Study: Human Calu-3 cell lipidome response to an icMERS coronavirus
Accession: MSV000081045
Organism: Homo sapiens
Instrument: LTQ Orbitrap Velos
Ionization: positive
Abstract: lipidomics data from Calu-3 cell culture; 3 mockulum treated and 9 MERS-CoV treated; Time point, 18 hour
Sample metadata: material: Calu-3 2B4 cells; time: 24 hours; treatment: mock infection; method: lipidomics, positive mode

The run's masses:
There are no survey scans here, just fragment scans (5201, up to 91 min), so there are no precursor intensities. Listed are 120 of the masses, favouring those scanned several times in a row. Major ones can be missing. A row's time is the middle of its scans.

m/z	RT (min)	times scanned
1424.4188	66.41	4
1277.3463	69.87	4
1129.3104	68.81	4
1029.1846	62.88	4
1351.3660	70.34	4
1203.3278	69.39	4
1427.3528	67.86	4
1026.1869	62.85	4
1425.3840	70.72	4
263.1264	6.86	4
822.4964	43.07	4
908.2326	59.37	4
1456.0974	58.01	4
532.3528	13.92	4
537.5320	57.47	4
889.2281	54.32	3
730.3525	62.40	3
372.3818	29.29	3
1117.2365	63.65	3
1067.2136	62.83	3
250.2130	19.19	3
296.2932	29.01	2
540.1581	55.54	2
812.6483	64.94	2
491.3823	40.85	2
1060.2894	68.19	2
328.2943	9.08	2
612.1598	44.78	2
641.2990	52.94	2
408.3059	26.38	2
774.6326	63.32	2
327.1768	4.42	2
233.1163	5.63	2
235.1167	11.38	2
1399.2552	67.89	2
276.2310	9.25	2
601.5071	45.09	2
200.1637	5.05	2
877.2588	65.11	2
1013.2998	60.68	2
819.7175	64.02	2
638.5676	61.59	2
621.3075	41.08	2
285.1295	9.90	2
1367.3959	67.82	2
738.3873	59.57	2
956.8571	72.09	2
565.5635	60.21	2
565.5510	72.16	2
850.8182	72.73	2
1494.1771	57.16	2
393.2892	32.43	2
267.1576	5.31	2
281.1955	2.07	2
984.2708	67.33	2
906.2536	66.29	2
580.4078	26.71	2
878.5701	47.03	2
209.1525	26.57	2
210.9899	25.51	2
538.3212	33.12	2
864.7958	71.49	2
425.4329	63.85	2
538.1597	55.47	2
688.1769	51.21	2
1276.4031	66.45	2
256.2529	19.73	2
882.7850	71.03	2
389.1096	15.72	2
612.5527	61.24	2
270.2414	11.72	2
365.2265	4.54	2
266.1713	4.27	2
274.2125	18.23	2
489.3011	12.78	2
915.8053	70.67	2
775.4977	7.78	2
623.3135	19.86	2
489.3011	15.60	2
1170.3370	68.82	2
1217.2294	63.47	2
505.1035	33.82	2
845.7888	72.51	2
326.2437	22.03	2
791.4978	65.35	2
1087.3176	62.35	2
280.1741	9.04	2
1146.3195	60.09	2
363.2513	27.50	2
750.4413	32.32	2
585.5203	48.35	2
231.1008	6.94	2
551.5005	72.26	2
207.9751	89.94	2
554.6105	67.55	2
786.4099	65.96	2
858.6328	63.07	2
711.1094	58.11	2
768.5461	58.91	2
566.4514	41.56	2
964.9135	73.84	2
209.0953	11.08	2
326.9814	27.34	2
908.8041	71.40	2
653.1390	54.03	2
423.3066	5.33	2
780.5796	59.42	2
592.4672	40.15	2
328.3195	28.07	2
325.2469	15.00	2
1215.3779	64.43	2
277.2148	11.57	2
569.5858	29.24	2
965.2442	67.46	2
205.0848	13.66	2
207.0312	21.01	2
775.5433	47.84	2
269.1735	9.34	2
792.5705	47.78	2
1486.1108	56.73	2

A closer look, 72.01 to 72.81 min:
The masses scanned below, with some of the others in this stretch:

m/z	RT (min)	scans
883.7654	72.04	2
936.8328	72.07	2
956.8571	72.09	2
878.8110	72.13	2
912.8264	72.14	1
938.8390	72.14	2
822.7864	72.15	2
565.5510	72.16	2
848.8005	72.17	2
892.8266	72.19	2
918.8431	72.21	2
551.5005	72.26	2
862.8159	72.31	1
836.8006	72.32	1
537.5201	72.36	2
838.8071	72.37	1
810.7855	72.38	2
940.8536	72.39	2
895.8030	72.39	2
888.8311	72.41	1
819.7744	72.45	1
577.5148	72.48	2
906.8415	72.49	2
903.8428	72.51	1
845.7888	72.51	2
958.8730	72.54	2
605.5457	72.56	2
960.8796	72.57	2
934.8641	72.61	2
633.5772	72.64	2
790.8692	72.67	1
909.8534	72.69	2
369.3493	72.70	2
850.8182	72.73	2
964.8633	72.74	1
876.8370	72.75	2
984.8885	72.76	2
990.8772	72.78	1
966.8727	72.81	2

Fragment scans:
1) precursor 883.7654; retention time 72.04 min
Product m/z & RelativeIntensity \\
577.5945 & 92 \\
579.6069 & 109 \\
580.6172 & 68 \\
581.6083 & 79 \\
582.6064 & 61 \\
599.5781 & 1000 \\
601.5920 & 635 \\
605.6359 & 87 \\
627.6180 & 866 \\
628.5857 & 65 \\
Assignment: The ion is C55H104NaO6+. This scan alone may not settle the call.

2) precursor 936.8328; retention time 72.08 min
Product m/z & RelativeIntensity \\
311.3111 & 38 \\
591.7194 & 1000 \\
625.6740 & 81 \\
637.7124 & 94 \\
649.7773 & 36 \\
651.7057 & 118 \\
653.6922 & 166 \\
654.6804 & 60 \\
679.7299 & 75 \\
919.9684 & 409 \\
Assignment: Best ion formula, uncertain: C61H110NO5+. This scan alone may not settle the call.

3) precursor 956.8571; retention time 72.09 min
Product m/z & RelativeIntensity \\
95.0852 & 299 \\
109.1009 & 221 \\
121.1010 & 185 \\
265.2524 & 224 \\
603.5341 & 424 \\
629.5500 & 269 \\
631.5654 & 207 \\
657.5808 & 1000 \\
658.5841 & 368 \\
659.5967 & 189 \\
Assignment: Lipid: TG 58:4 (C61H110O6, [M+NH4]+).
Fragment ions:
  m/z 659.5967 C43H79O4+
  m/z 657.5808 C43H77O4+
  m/z 631.5654 C41H75O4+
  m/z 629.5500 C41H73O4+
  m/z 603.5341 C39H71O4+
  m/z 265.2524 C18H33O+
  m/z 121.1010 C9H13+
  m/z 109.1009 C8H13+
  m/z 95.0852 C7H11+

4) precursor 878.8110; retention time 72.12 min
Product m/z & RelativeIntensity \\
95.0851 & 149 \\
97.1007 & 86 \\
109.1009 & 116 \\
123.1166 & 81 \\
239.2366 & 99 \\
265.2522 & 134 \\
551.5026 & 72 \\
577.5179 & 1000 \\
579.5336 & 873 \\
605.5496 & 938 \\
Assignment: Level 3: TG 52:1 | C55H104O6 | [M+NH4]+.
Fragment ions:
  m/z 605.5496 C39H73O4+
  m/z 579.5336 C37H71O4+
  m/z 577.5179 C37H69O4+
  m/z 551.5026 C35H67O4+
  m/z 265.2522 C18H33O+
  m/z 239.2366 C16H31O+
  m/z 123.1166 C9H15+
  m/z 109.1009 C8H13+
  m/z 97.1007 C7H13+
  m/z 95.0851 C7H11+

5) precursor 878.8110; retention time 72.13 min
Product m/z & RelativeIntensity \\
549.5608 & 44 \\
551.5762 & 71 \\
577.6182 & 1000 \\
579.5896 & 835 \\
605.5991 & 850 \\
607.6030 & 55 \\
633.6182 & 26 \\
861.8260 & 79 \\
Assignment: Best ion formula, uncertain: C55H108NO6+. This scan alone may not settle the call.

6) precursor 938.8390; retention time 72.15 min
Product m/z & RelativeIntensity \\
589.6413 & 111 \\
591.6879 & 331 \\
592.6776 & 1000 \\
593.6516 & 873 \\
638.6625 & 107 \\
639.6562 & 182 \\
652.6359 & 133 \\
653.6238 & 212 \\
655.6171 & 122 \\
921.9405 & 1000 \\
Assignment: Best ion formula, uncertain: C61H110NO5+. What was isolated is the M+2 isotope of that ion.

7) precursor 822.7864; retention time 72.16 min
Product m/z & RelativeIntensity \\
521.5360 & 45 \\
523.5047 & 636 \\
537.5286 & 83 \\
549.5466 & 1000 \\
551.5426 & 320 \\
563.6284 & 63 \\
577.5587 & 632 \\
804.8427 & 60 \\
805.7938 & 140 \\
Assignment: Best ion formula, uncertain: C52H104NO5+. This scan alone may not settle the call.

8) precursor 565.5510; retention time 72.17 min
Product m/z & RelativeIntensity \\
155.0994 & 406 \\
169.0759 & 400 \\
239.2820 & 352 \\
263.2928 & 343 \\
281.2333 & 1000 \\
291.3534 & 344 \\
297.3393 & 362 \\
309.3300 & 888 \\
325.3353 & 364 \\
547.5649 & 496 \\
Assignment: Unknown.

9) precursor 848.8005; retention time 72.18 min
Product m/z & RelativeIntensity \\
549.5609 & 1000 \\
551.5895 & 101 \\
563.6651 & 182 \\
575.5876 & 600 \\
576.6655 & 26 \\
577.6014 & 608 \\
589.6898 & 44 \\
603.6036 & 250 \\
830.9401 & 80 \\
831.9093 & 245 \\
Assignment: Best ion formula, uncertain: C54H106NO5+.

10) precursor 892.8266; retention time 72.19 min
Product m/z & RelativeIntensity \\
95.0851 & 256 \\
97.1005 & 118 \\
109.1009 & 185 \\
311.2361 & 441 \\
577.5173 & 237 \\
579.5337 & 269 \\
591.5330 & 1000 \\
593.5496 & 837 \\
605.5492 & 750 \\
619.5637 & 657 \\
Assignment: [M+NH4]+ of TG 53:1, C56H106O6 (rule-based lipid annotation).
Fragment ions:
  m/z 619.5637 C40H75O4+
  m/z 605.5492 C39H73O4+
  m/z 593.5496 C38H73O4+
  m/z 591.5330 C38H71O4+
  m/z 579.5337 C37H71O4+
  m/z 577.5173 C37H69O4+
  m/z 311.2361 C22H31O+
  m/z 109.1009 C8H13+
  m/z 97.1005 C7H13+
  m/z 95.0851 C7H11+

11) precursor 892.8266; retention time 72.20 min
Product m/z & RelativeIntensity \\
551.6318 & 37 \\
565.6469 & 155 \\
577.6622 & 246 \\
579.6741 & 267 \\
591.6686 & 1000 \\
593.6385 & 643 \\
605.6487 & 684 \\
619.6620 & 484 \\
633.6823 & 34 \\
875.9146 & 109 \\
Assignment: Best ion formula, uncertain: C56H110NO6+. Confidence 0.74.
Fragment ions:
  m/z 577.6622 C41H85+

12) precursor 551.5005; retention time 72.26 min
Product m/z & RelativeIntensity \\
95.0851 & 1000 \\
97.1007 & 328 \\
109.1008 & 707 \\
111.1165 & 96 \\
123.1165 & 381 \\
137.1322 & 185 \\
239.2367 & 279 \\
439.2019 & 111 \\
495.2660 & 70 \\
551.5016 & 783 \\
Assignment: The ion is C35H67O4+. Confidence 1.00. Likely class: Glycerolipids.
Fragment ions:
  m/z 551.5016 precursor
  m/z 239.2367 C16H31O+
  m/z 137.1322 C10H17+
  m/z 123.1165 C9H15+
  m/z 111.1165 C8H15+
  m/z 109.1008 C8H13+
  m/z 97.1007 C7H13+
  m/z 95.0851 C7H11+

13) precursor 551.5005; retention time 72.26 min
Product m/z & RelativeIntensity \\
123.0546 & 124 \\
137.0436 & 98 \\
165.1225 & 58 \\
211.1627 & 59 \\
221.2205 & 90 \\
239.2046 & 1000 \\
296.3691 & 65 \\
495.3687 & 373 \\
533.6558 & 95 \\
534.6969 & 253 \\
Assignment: Best ion formula, uncertain: C35H67O4+. This scan alone may not settle the call.

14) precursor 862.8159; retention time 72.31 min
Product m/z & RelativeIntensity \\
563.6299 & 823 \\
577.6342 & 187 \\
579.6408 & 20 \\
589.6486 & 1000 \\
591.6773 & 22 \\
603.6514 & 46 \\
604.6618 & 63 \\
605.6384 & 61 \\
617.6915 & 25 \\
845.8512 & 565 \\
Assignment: Best ion formula, uncertain: C55H108NO5+. This scan alone may not settle the call.

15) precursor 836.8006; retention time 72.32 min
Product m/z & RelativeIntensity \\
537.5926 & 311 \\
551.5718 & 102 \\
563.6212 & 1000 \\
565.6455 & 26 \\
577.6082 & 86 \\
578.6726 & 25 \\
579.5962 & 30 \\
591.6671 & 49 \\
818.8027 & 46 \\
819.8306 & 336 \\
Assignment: Best ion formula, uncertain: C53H106NO5+. This scan alone may not settle the call.

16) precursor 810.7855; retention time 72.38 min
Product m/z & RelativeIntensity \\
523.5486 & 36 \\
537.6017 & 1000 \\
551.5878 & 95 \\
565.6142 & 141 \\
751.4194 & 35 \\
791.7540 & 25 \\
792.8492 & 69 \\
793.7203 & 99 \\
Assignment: Best ion formula, uncertain: C51H104NO5+. This scan alone may not settle the call.

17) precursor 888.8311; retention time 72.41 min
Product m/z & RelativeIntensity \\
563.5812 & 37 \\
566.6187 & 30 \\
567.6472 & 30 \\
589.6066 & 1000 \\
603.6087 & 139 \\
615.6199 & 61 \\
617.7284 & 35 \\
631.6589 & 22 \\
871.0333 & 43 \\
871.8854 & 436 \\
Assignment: Best ion formula, uncertain: C57H110NO5+. This scan alone may not settle the call. Some main peaks are unassigned, so the spectrum may be mixed.

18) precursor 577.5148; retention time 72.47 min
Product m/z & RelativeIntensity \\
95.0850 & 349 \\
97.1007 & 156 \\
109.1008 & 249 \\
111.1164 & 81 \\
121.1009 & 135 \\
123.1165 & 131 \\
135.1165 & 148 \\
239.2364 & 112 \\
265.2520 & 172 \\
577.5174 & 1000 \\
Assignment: The ion is C37H69O4+. Confidence 1.00. Likely class: Glycerolipids.
Fragment ions:
  m/z 577.5174 precursor
  m/z 265.2520 C18H33O+
  m/z 239.2364 C16H31O+
  m/z 135.1165 C10H15+
  m/z 123.1165 C9H15+
  m/z 121.1009 C9H13+
  m/z 111.1164 C8H15+
  m/z 109.1008 C8H13+
  m/z 97.1007 C7H13+
  m/z 95.0850 C7H11+

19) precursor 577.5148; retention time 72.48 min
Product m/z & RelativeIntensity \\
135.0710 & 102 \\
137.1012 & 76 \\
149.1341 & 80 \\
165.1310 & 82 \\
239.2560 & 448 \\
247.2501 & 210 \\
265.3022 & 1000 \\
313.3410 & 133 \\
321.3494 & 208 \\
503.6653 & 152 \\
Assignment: The ion is C37H69O4+. This scan alone may not settle the call.

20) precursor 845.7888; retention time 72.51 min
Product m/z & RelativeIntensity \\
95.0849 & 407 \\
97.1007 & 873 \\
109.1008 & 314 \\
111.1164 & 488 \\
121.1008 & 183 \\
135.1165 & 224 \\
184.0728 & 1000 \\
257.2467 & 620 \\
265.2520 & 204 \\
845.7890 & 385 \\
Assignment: Small ions: 135.1165 C10H15+, 121.1008 C9H13+, 111.1164 C8H15+, 109.1008 C8H13+, 97.1007 C7H13+, 95.0849 C7H11+.

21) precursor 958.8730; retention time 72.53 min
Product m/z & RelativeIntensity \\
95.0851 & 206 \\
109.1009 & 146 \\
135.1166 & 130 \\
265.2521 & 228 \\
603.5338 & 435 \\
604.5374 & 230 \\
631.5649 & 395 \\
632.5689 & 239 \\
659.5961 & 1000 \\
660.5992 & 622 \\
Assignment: [M+NH4]+ of TG 58:3, C61H112O6 (rule-based lipid annotation). Sum composition; the individual chains are not resolved.
Fragment ions:
  m/z 659.5961 C43H79O4+
  m/z 631.5649 C41H75O4+
  m/z 603.5338 C39H71O4+
  m/z 265.2521 C18H33O+
  m/z 135.1166 C10H15+
  m/z 109.1009 C8H13+
  m/z 95.0851 C7H11+

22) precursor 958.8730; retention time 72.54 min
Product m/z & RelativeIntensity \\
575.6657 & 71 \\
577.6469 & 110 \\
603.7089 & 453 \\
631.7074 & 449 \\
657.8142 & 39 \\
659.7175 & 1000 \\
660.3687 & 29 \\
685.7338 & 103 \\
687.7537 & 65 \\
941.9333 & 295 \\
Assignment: Best ion formula, uncertain: C61H116NO6+. This scan alone may not settle the call.

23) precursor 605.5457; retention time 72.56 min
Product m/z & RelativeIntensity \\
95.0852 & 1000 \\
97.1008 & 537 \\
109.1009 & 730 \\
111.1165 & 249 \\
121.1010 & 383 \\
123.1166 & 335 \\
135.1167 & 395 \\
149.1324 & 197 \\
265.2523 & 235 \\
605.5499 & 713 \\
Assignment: The ion is C39H73O4+. Confidence 0.96. Likely class: Glycerolipids.
Fragment ions:
  m/z 605.5499 precursor
  m/z 265.2523 C18H33O+
  m/z 149.1324 C11H17+
  m/z 135.1167 C10H15+
  m/z 123.1166 C9H15+
  m/z 121.1010 C9H13+
  m/z 111.1165 C8H15+
  m/z 109.1009 C8H13+
  m/z 97.1008 C7H13+
  m/z 95.0852 C7H11+

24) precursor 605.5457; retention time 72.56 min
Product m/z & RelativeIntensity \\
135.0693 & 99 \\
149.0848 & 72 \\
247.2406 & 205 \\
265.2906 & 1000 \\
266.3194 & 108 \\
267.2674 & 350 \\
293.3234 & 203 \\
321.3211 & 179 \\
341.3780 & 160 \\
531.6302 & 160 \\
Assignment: The ion is C39H73O4+. This scan alone may not settle the call.

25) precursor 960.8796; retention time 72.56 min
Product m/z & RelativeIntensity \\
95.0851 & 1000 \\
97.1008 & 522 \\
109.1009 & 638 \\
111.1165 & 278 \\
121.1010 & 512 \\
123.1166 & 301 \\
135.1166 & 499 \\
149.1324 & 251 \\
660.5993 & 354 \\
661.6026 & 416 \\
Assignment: Best ion formula, uncertain: C61H116NO6+.

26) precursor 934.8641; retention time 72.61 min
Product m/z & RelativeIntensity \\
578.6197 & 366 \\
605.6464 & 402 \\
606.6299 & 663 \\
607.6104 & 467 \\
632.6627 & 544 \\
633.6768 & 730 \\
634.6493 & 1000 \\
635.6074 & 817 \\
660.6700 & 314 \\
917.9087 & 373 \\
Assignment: Best ion formula, uncertain: C59H114NO6+. What was isolated is the M+2 isotope of that ion.

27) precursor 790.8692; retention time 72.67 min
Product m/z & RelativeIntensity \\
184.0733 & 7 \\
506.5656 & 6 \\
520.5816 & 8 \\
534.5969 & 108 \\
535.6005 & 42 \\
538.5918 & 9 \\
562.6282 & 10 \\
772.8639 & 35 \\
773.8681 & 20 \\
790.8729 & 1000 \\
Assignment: Tentatively N,N-dioctadecyloctadecan-1-amine oxide, CCCCCCCCCCCCCCCCCC[N+]([O-])(CCCCCCCCCCCCCCCCCC)CCCCCCCCCCCCCCCCCC or a related isomer (C54H111NO, [M+H]+). Confidence 0.60.
Fragment ions:
  m/z 790.8729 precursor
  m/z 772.8639 C54H110N+
  m/z 562.6282 C39H80N+
  m/z 538.5918 C36H76NO+
  m/z 534.5969 C37H76N+
  m/z 520.5816 C36H74N+
  m/z 506.5656 C35H72N+

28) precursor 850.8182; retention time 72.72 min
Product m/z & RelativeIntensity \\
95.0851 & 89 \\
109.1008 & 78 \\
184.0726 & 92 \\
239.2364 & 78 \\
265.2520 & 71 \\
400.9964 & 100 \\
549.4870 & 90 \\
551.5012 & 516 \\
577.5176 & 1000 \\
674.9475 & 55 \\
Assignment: Best ion formula, uncertain: C54H108NO5+. This scan alone may not settle the call. Some main peaks are unassigned, so the spectrum may be mixed.

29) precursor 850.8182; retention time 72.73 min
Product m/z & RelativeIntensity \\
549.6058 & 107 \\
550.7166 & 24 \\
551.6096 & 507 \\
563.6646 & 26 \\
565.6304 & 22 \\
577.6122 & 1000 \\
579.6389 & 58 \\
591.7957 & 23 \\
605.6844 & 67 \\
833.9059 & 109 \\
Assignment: Best ion formula, uncertain: C54H108NO5+. This scan alone may not settle the call. Confidence 0.82.
Fragment ions:
  m/z 551.6096 C38H79O+

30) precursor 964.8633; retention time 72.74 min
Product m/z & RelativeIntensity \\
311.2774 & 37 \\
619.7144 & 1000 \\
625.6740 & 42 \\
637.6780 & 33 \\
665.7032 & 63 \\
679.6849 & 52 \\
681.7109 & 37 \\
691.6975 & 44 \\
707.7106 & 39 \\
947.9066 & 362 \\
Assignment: Best ion formula, uncertain: C63H114NO5+. This scan alone may not settle the call.

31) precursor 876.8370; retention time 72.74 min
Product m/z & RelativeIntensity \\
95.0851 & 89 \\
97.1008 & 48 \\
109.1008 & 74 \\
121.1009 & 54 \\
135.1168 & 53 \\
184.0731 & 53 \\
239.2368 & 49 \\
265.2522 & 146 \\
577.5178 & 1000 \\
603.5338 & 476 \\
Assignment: Formula C56H106O5 ([M+NH4]+), rings plus double bonds: 4. No structure assigned.
Fragment ions:
  m/z 577.5178 C37H69O4+
  m/z 265.2522 C18H33O+
  m/z 239.2368 C16H31O+
  m/z 135.1168 C10H15+
  m/z 121.1009 C9H13+
  m/z 109.1008 C8H13+
  m/z 97.1008 C7H13+
  m/z 95.0851 C7H11+

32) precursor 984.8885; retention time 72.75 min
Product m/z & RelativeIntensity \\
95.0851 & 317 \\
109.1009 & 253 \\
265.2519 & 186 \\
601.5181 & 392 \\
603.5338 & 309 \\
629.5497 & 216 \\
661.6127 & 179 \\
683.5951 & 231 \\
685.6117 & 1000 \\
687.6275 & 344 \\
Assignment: Level 3: TG 60:4 | C63H114O6 | [M+NH4]+. Sum composition; the individual chains are not resolved.
Fragment ions:
  m/z 687.6275 C45H83O4+
  m/z 685.6117 C45H81O4+
  m/z 683.5951 C45H79O4+
  m/z 661.6127 C43H81O4+
  m/z 629.5497 C41H73O4+
  m/z 603.5338 C39H71O4+
  m/z 601.5181 C39H69O4+
  m/z 265.2519 C18H33O+
  m/z 109.1009 C8H13+
  m/z 95.0851 C7H11+

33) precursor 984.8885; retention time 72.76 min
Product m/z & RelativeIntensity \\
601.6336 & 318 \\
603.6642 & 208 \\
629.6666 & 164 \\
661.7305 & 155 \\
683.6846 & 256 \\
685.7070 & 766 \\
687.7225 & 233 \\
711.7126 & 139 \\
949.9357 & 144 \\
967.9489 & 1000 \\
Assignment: Best ion formula, uncertain: C63H118NO6+.

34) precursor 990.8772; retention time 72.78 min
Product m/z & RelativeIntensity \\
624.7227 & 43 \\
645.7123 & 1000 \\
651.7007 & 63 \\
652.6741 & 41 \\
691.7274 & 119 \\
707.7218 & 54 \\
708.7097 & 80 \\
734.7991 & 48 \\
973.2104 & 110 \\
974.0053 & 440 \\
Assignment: Best ion formula, uncertain: C65H116NO5+. This scan alone may not settle the call. Confidence 0.72.
Fragment ions:
  m/z 652.6741 C46H86N+
  m/z 651.7007 C44H91O2+

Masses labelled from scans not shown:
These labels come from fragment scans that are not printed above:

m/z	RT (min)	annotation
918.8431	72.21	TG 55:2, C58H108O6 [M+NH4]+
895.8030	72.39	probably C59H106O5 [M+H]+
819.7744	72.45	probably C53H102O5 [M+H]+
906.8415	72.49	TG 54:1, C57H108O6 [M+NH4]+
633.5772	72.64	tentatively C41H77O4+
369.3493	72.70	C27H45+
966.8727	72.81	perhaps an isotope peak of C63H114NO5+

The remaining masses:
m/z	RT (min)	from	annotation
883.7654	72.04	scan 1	probably C55H104NaO6+
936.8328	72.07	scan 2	tentatively C61H110NO5+
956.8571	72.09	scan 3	TG 58:4, C61H110O6 [M+NH4]+
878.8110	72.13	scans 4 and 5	TG 52:1, C55H104O6 [M+NH4]+
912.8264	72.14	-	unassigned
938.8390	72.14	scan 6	perhaps an isotope peak of C61H110NO5+
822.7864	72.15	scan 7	tentatively C52H104NO5+
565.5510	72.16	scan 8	unassigned
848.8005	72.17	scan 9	tentatively C54H106NO5+
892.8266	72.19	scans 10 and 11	TG 53:1, C56H106O6 [M+NH4]+
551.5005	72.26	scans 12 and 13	C35H67O4+
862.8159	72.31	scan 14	tentatively C55H108NO5+
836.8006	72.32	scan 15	tentatively C53H106NO5+
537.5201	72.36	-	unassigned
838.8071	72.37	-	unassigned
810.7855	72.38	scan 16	tentatively C51H104NO5+
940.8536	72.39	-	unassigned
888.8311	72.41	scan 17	tentatively C57H110NO5+ (the spectrum may be mixed)
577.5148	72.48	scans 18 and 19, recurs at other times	C37H69O4+ (perhaps background, or a peak's tail)
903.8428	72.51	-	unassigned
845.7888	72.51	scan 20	unassigned
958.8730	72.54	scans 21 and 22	TG 58:3, C61H112O6 [M+NH4]+
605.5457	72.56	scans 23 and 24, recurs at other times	C39H73O4+ (perhaps background, or a peak's tail)
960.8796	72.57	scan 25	perhaps an isotope peak of C61H116NO6+
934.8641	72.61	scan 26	perhaps an isotope peak of C59H114NO6+
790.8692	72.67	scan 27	tentatively N,N-dioctadecyloctadecan-1-amine oxide or an isomer, C54H111NO [M+H]+, usually a lab contaminant
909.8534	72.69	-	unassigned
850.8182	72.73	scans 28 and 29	tentatively C54H108NO5+ (the spectrum may be mixed)
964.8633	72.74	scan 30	tentatively C63H114NO5+
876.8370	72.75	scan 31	probably C56H106O5 [M+NH4]+
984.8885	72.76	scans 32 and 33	TG 60:4, C63H114O6 [M+NH4]+
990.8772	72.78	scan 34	tentatively C65H116NO5+